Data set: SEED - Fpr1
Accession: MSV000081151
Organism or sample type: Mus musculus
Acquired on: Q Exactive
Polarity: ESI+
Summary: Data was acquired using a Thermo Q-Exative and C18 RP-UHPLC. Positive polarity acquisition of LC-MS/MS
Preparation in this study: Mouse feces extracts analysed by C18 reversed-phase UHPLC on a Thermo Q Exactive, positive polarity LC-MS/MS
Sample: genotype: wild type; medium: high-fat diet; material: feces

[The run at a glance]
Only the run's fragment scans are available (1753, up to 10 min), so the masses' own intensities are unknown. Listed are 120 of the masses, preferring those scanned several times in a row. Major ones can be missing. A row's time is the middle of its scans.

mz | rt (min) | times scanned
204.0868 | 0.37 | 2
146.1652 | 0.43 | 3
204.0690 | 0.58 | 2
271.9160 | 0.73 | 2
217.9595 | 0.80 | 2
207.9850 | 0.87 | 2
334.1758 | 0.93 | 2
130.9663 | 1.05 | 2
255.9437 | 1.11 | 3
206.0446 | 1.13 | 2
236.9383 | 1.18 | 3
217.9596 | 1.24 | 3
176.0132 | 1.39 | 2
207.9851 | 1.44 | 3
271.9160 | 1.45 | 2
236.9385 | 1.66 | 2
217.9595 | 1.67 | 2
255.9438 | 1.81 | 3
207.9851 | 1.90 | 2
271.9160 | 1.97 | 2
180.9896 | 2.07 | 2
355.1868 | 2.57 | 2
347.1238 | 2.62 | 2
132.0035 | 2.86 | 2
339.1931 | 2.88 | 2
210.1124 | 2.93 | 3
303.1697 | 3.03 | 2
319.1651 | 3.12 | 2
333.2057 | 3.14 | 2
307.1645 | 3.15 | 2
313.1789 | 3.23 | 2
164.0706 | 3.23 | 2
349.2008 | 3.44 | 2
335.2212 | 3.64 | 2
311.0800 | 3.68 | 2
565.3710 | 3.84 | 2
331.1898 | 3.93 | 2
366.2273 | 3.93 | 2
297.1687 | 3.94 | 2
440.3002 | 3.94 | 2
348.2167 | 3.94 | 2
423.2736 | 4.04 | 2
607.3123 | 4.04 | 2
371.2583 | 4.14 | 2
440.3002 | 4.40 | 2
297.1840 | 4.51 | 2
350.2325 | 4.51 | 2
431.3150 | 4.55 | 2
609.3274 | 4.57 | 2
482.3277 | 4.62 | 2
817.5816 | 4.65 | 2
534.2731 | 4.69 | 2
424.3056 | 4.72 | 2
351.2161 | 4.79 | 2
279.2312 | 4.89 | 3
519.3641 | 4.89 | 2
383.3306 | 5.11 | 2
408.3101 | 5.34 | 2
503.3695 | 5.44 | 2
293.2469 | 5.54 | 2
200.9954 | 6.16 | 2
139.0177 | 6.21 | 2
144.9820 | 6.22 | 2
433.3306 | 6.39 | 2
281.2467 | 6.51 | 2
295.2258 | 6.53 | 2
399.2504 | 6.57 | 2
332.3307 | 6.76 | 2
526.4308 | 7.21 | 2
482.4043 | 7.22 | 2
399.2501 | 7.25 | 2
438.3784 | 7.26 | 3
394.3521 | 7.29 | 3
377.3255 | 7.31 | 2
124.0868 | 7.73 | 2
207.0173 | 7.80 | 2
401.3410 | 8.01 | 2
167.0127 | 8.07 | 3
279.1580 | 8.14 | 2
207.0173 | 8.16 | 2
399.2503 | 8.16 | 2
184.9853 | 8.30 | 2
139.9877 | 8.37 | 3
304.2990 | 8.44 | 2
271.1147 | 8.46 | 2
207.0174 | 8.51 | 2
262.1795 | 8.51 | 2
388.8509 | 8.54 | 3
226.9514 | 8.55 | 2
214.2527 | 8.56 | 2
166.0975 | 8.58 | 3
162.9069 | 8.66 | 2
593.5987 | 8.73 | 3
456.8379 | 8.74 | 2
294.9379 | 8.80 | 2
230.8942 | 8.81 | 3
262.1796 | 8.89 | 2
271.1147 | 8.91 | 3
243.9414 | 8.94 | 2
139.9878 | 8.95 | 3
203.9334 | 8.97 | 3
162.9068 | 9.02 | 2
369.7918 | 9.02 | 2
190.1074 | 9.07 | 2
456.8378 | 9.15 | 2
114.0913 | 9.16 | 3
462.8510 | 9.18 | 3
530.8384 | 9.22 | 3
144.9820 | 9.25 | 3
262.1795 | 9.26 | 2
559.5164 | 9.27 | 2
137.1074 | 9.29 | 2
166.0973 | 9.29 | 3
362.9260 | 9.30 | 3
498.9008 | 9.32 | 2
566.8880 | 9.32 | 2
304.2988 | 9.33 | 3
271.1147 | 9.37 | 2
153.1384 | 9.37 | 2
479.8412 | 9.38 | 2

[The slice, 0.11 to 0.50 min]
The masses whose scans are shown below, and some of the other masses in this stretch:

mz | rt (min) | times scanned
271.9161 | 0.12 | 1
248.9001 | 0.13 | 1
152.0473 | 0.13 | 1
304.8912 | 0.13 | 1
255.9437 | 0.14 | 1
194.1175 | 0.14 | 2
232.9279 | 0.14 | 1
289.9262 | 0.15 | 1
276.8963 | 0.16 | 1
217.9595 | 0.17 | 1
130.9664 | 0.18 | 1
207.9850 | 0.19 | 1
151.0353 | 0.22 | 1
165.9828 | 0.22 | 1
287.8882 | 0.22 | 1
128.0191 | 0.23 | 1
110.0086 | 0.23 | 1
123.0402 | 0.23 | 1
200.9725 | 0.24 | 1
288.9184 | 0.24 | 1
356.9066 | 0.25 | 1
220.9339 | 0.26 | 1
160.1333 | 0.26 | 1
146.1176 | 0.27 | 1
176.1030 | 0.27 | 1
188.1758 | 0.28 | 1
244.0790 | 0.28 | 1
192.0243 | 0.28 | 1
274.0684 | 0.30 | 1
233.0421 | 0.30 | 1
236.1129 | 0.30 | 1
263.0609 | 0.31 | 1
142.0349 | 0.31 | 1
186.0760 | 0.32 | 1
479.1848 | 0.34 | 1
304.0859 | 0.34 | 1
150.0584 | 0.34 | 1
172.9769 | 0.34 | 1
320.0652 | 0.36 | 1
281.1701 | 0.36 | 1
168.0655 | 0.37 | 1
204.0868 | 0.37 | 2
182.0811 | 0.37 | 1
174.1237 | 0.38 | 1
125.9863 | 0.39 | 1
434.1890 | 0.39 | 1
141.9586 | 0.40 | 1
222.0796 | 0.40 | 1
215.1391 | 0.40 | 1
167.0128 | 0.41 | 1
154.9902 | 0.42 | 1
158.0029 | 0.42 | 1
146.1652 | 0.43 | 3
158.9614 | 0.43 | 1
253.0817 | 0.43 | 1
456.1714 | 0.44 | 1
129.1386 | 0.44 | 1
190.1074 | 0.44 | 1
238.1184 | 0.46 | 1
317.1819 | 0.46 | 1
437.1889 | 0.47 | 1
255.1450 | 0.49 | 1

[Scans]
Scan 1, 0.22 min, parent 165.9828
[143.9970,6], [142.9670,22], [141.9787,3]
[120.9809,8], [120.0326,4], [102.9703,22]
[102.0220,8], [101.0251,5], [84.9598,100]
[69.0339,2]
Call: Likely inorganic or metal-containing ion.

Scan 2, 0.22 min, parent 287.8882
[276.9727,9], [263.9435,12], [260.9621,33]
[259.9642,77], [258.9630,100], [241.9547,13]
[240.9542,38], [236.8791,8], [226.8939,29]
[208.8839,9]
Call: Likely inorganic or metal-containing ion.

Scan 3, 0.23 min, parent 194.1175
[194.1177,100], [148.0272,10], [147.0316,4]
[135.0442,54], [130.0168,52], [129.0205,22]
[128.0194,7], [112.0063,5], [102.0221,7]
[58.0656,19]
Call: Best ion formula, uncertain: C11H16NO2+.

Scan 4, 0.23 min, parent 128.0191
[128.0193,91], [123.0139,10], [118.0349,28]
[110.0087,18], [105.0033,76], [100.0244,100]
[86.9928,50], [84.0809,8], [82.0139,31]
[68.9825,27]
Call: Reads as magnesium adduct ion (MgC3H6NO3+).

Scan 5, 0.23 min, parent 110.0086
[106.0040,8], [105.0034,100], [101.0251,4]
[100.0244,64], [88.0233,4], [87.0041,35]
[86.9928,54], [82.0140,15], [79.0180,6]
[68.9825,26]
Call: Reads as magnesium adduct ion (MgC3H4NO2+).

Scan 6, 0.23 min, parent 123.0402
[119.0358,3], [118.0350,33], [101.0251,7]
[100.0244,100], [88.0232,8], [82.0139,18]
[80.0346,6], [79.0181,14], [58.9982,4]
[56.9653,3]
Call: Reads as magnesium adduct ion (MgC4H7N2O+).

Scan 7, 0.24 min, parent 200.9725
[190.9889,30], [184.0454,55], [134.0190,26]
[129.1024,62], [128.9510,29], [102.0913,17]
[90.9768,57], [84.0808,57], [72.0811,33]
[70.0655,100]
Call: Reads as iron adduct ion (FeC5H7NO4+). This scan alone may not settle the call.

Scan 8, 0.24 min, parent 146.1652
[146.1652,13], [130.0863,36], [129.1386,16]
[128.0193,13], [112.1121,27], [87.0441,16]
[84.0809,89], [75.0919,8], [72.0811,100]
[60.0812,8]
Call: [M+H]+ of C7H19N3, probably spermidine, NCCCCNCCCN. Some main peaks are unassigned, so the spectrum may be mixed.

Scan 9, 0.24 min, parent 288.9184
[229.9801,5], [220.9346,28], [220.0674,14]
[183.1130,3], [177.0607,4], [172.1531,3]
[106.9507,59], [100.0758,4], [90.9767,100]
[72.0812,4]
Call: Likely inorganic or metal-containing ion.

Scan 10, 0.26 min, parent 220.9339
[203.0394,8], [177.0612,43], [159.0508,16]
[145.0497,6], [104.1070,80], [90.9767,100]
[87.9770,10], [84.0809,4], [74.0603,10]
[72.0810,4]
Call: Unassigned.

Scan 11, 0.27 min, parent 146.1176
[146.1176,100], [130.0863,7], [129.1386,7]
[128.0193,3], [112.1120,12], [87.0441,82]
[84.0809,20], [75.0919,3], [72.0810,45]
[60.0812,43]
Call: Composition C7H16NO2+; not identified further.
Peak assignments: 146.1176 C7H16NO2+ precursor | 130.0863 C6H12NO2+ | 87.0441 C4H7O2+ | 84.0809 C5H10N+ | 72.0810 C4H10N+ | 60.0812 C3H10N+

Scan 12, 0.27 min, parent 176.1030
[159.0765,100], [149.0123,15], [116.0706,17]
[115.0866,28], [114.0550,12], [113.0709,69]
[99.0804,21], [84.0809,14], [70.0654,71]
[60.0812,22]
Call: C6H13N3O3, [M+H]+: Citrulline or an isomer (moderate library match). NC(=O)NCCCC(N)C(=O)O.
Peak assignments: 159.0765 C6H11N2O3+ | 116.0706 C5H10NO2+ | 115.0866 C5H11N2O+ | 114.0550 C5H8NO2+ | 113.0709 C5H9N2O+ | 70.0654 C4H8N+

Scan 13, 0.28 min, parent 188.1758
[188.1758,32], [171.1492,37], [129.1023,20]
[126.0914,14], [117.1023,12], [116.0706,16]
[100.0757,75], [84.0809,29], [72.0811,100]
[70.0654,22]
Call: C9H21N3O, seen as [M+H]+. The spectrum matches N1-Acetylspermidine, CC(=O)NCCCNCCCCN (MSI level 2). No standard was run, so an isomer is possible.
Peak assignments: 188.1758 C9H22N3O+ precursor | 171.1492 C9H19N2O+ | 129.1023 C6H13N2O+ (*CNCCCNC(C)=O) | 117.1023 C5H13N2O+ (*NCCCNC(C)=O) | 100.0757 C5H10NO+ (*CCCNC(C)=O) | 84.0809 C5H10N+ | 72.0811 C4H10N+ (*CCCCN) | 70.0654 C4H8N+

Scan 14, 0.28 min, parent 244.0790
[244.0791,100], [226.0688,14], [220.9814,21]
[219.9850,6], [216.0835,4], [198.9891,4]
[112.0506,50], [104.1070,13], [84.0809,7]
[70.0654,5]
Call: Best ion formula, uncertain: C8H15NNaO6+.

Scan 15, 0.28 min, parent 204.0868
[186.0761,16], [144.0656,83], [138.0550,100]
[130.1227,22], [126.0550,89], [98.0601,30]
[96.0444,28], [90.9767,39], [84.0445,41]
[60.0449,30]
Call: Composition C8H14NO5+; not identified further. Class: Organooxygen compounds. Possibly formed in the source.
Peak assignments: 186.0761 C8H12NO4+ | 144.0656 C6H10NO3+ | 138.0550 C7H8NO2+ | 126.0550 C6H8NO2+ | 98.0601 C5H8NO+ | 96.0444 C5H6NO+ | 84.0445 C4H6NO+ | 60.0449 C2H6NO+

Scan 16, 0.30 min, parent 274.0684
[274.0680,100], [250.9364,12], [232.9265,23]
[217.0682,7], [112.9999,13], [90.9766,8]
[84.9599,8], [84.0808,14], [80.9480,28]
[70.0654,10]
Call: Composition C9H17KNO6+; not identified further. Another ion of the same compound would help confirm this.

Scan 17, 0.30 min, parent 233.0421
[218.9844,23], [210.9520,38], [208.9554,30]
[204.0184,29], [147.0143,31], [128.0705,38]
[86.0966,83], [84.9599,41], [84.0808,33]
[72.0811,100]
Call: By mass alone: 128.0705 C6H10NO2+, 84.0808 C5H10N+, 72.0811 C4H10N+. Commonly read as 84.0808 (lysine or pipecolate immonium), though other structures fit.

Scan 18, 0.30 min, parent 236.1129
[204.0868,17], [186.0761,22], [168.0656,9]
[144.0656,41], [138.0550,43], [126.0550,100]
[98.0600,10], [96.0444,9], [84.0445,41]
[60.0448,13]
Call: [M+H]+ of C9H17NO6; probably Methyl 2-acetamido-2-deoxy-glucopyranoside, COC1OC(CO)C(O)C(O)C1NC(C)=O or a near isomer. Class: Organooxygen compounds.
Peak assignments: 204.0868 C8H14NO5+ | 186.0761 C8H12NO4+ | 168.0656 C8H10NO3+ | 144.0656 C6H10NO3+ | 138.0550 C7H8NO2+ | 126.0550 C6H8NO2+ | 98.0600 C5H8NO+ | 96.0444 C5H6NO+ | 84.0445 C4H6NO+ | 60.0448 C2H6NO+
Chance of each structure for C9H17NO6 [M+H]+: 30% Methyl 2-acetamido-2-deoxy-glucopyranoside, COC1OC(CO)C(O)C(O)C1NC(C)=O | 4% COC1OC(CO)C(O)C(NC(C)=O)C1O | 3% COC1OC(C(O)CO)C(O)C1NC(C)=O | 63% something else

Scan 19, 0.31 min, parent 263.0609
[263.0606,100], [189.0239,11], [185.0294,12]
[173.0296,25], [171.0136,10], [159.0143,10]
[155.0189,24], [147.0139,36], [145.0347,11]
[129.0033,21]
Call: No annotation.

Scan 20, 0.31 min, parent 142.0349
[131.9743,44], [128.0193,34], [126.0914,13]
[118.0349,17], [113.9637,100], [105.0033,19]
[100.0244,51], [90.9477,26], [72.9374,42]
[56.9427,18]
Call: Reads as magnesium adduct ion (MgC4H8NO3+). This scan alone may not settle the call.

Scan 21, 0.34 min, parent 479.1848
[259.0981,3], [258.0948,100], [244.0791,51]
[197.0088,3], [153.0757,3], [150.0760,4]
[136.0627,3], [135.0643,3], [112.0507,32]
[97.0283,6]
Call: Best ion formula, uncertain: C19H31N2O12+. This scan alone may not settle the call.
Peak assignments: 150.0760 C5H12NO4+ | 97.0283 C5H5O2+
Chance of each structure: 26% (NAG)(NAM)-None, CC(=O)NC1C(OC2C(CO)OC(O)C(NC(C)=O)C2OC(C)C(=O)O)OC(CO)C(O)C1O as [M+H-H2O]+ | 4% (NAG)(anNAM)-None, CC(=O)NC1C(OC2C3COC(O3)C(NC(C)=O)C2OC(C)C(=O)O)OC(CO)C(O)C1O as [M+H]+ | 4% beta-MurNAc-(1->4)-GlcpNAc, CC(=O)NC1C(O)OC(CO)C(OC2OC(CO)C(O)C(OC(C)C(=O)O)C2NC(C)=O)C1O as [M+H-H2O]+ | 66% something else

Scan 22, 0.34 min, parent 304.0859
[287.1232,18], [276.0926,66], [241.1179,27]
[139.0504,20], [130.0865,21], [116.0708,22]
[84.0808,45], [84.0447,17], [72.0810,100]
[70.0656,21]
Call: Tentative formulas, best first: C13H14N5O2S+ 0.52. The first would be C13H13N5O2S as [M+H]+. Assuming C13H14N5O2S+: peaks explained: 276.0926 C12H14N5OS+, 139.0504 C6H7N2O2+, 116.0708 C5H10NO2+, 84.0808 C5H10N+, 84.0447 C4H6NO+, 70.0656 C4H8N+.

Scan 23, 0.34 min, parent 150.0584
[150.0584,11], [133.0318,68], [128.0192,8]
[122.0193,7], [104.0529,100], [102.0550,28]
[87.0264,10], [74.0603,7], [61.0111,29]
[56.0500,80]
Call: Level 2: Methionine | C5H11NO2S | [M+H]+ | CSCCC(N)C(=O)O.
Peak assignments: 150.0584 C5H12NO2S+ precursor | 133.0318 C5H9O2S+ | 104.0529 C4H10NS+ | 102.0550 C4H8NO2+ | 87.0264 C4H7S+ | 74.0603 C3H8NO+ | 61.0111 C2H5S+ | 56.0500 C3H6N+

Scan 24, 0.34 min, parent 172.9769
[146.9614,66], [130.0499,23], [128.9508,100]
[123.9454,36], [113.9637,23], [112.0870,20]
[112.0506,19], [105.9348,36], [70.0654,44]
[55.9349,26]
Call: Likely inorganic or metal-containing ion.

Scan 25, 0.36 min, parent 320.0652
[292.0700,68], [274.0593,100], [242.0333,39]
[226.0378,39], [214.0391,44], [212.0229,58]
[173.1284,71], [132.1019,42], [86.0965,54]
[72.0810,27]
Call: Precursor loses CO to 292.0700, CH2O2 to 274.0593. By mass alone: 132.1019 C6H14NO2+, 86.0965 C5H12N+, 72.0810 C4H10N+. Commonly read as 86.0965 (leucine or isoleucine immonium), though other structures fit.

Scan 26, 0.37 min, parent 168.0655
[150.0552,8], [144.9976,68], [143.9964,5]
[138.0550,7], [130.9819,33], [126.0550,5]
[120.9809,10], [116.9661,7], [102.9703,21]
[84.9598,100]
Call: Best ion formula, uncertain: C8H10NO3+. Some main peaks are unassigned, so the spectrum may be mixed.

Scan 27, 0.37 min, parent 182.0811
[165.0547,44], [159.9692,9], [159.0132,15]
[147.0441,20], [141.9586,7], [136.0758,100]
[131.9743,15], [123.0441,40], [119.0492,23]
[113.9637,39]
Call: [M+H]+ of C9H11NO3: Tyrosine, NC(Cc1ccc(O)cc1)C(=O)O.
Peak assignments: 165.0547 C9H9O3+ | 147.0441 C9H7O2+ | 136.0758 C8H10NO+ tyrosine immonium | 123.0441 C7H7O2+ | 119.0492 C8H7O+
Chance of each structure for C9H11NO3 [M+H]+: 93% Tyrosine, NC(Cc1ccc(O)cc1)C(=O)O | 7% something else

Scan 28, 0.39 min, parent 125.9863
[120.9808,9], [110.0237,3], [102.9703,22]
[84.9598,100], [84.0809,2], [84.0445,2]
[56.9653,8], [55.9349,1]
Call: Reads as calcium adduct ion (CaC3H4NO2+).

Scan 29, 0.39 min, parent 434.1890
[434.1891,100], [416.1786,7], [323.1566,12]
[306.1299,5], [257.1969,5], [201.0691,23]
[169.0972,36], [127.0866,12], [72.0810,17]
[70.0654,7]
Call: C17H32N5O4S2+; most likely C17H31N5O4S2 as [M+H]+. No structure assigned.
Peak assignments: 434.1891 C17H32N5O4S2+ precursor | 416.1786 C17H30N5O3S2+ | 323.1566 C12H27N4O2S2+ | 306.1299 C12H24N3O2S2+ | 257.1969 C12H25N4O2+ | 169.0972 C8H13N2O2+ | 127.0866 C6H11N2O+ | 72.0810 C4H10N+ | 70.0654 C4H8N+

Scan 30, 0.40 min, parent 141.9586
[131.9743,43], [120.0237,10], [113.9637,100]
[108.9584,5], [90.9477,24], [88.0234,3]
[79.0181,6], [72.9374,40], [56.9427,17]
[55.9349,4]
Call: Likely inorganic or metal-containing ion.

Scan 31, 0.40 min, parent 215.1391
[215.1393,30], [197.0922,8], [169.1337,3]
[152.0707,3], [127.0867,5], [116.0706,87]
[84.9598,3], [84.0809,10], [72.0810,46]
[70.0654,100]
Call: Tentative: Valylproline (C10H18N2O3, [M+H]+), CC(C)C(N)C(=O)N1CCCC1C(=O)O, or a close isomer. Could also be H-Pro-Val-OH (CC(C)C(NC(=O)C1CCCN1)C(=O)O).
Peak assignments: 215.1393 C10H19N2O3+ precursor | 152.0707 C8H10NO2+ | 127.0867 C6H11N2O+ | 116.0706 C5H10NO2+ | 84.0809 C5H10N+ | 72.0810 C4H10N+ | 70.0654 C4H8N+

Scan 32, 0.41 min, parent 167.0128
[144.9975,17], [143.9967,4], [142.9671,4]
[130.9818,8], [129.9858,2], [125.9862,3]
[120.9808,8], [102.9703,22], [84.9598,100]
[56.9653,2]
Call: Likely inorganic or metal-containing ion.

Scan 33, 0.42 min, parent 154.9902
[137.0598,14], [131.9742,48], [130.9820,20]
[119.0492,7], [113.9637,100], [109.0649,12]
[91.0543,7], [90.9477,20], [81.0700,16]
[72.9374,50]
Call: Likely inorganic or metal-containing ion.

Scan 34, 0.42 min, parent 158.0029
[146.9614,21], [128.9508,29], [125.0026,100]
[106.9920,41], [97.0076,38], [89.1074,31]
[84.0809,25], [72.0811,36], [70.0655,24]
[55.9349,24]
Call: Unassigned.

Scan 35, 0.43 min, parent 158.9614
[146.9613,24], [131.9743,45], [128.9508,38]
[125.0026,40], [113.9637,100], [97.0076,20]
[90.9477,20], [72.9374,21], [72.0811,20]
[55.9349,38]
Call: Likely salt cluster ion.

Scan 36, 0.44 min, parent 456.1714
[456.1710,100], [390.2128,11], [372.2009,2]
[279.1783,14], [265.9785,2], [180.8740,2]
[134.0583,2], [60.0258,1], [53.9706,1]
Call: Elutes with scan 29, and the two masses fit one molecule, C17H31N5O4S2, as [M+H]+ there and [M+Na]+ here. So this ion is probably C17H31N5NaO4S2+.
Peak assignments: 456.1710 C17H31N5NaO4S2+ precursor | 390.2128 C17H29N5NaO4+ | 279.1783 C12H24N4NaO2+ | 134.0583 C6H9NNaO+

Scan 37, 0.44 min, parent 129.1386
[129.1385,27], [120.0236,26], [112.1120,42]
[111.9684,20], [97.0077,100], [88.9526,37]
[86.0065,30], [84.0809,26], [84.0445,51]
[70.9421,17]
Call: Elutes with scan 8, and the two masses fit one molecule, C7H19N3, as [M+H]+ there and [M+H-NH3]+ here. So this ion is probably C7H17N2+.

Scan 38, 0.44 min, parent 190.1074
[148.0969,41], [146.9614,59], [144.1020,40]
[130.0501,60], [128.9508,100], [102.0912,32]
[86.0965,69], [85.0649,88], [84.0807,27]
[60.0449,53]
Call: Composition C8H16NO4+; not identified further.
Peak assignments: 148.0969 C6H14NO3+ | 144.1020 C7H14NO2+ | 130.0501 C5H8NO3+ | 102.0912 C5H12NO+ | 86.0965 C5H12N+ | 85.0649 C5H9O+ | 84.0807 C5H10N+ | 60.0449 C2H6NO+

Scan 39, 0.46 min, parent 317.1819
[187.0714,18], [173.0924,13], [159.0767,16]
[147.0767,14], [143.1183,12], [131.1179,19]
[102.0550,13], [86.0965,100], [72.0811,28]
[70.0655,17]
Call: C13H25N4O5+; most likely C13H24N4O5 as [M+H]+. No structure assigned.
Peak assignments: 187.0714 C7H11N2O4+ | 173.0924 C7H13N2O3+ | 159.0767 C6H11N2O3+ | 147.0767 C5H11N2O3+ | 143.1183 C7H15N2O+ | 131.1179 C6H15N2O+ | 102.0550 C4H8NO2+ | 86.0965 C5H12N+ | 72.0811 C4H10N+ | 70.0655 C4H8N+

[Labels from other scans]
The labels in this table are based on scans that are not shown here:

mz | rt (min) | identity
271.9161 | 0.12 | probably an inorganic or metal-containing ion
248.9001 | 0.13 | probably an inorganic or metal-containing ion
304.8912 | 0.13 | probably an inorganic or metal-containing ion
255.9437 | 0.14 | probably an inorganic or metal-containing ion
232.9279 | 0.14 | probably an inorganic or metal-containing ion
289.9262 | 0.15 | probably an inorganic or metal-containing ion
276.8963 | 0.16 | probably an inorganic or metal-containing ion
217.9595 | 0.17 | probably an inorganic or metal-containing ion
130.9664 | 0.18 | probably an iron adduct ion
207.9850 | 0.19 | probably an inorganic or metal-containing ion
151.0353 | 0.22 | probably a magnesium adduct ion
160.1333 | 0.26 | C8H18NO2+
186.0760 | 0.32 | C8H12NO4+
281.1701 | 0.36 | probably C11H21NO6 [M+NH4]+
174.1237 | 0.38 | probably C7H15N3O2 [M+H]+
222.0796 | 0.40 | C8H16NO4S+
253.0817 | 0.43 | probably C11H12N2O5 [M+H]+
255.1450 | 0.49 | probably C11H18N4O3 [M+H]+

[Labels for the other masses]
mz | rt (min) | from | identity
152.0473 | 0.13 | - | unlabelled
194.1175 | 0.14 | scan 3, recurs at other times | tentatively C11H16NO2+ (perhaps background, or a peak's tail)
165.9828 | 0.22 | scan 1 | probably an inorganic or metal-containing ion
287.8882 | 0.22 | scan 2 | probably an inorganic or metal-containing ion
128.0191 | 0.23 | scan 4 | probably a magnesium adduct ion
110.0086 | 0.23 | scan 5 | probably a magnesium adduct ion
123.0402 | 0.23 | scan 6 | probably a magnesium adduct ion
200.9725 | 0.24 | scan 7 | probably an iron adduct ion
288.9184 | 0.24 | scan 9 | probably an inorganic or metal-containing ion
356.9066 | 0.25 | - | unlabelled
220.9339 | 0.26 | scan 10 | unlabelled
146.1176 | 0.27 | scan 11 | C7H16NO2+
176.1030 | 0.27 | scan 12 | tentatively Citrulline or an isomer, C6H13N3O3 [M+H]+
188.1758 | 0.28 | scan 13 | putatively N1-Acetylspermidine, C9H21N3O [M+H]+
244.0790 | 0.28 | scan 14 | tentatively C8H15NNaO6+
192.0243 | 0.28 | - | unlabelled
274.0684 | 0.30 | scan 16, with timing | probably [M+K]+ of the molecule that gives 236.1129 (likely Methyl 2-acetamido-2-deoxy-glucopyranoside or an isomer)
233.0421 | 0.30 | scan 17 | unlabelled
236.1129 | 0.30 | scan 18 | likely Methyl 2-acetamido-2-deoxy-glucopyranoside or an isomer, C9H17NO6 [M+H]+
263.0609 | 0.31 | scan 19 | unlabelled
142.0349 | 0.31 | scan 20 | probably a magnesium adduct ion
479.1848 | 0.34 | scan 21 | tentatively C19H31N2O12+
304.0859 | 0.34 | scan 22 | unlabelled
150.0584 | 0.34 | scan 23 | putatively Methionine, C5H11NO2S [M+H]+
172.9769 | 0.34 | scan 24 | probably an inorganic or metal-containing ion
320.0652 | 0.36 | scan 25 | unlabelled
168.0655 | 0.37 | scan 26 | tentatively C8H10NO3+ (the spectrum may be mixed)
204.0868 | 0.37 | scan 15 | C8H14NO5+
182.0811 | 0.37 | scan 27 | Tyrosine, C9H11NO3 [M+H]+
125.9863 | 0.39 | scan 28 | probably a calcium adduct ion
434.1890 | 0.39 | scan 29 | probably C17H31N5O4S2 [M+H]+
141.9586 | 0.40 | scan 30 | probably an inorganic or metal-containing ion
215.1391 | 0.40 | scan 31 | tentatively Valylproline or an isomer, C10H18N2O3 [M+H]+
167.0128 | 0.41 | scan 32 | probably an inorganic or metal-containing ion
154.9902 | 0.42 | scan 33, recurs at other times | probably an inorganic or metal-containing ion (perhaps background, or a peak's tail)
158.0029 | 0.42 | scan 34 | unlabelled
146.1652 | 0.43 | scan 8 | likely spermidine, C7H19N3 [M+H]+ (the spectrum may be mixed)
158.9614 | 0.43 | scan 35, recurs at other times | probably a salt cluster ion (perhaps background, or a peak's tail)
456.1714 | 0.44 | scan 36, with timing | probably [M+Na]+ of the molecule that gives 434.1890 (C17H31N5O4S2)
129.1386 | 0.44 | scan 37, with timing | probably [M+H-NH3]+ of the molecule that gives 146.1652 (likely spermidine)
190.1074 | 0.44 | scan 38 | C8H16NO4+
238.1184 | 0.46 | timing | probably [M+H-NH3]+ of the molecule that gives 255.1450 (C11H18N4O3)
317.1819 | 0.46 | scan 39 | probably C13H24N4O5 [M+H]+
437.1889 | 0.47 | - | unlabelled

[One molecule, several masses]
- At 0.30 min, 2 masses probably come from one molecule, likely Methyl 2-acetamido-2-deoxy-glucopyranoside or an isomer (C9H17NO6): 236.1129 [M+H]+ and 274.0684 [M+K]+.
- At 0.39 min, 2 masses probably come from one molecule, C17H31N5O4S2: 434.1890 [M+H]+ and 456.1714 [M+Na]+.
- At 0.43 min, 2 masses probably come from one molecule, likely spermidine (C7H19N3): 146.1652 [M+H]+ and 129.1386 [M+H-NH3]+.
- At 0.49 min, 2 masses probably come from one molecule, C11H18N4O3: 255.1450 [M+H]+ and 238.1184 [M+H-NH3]+.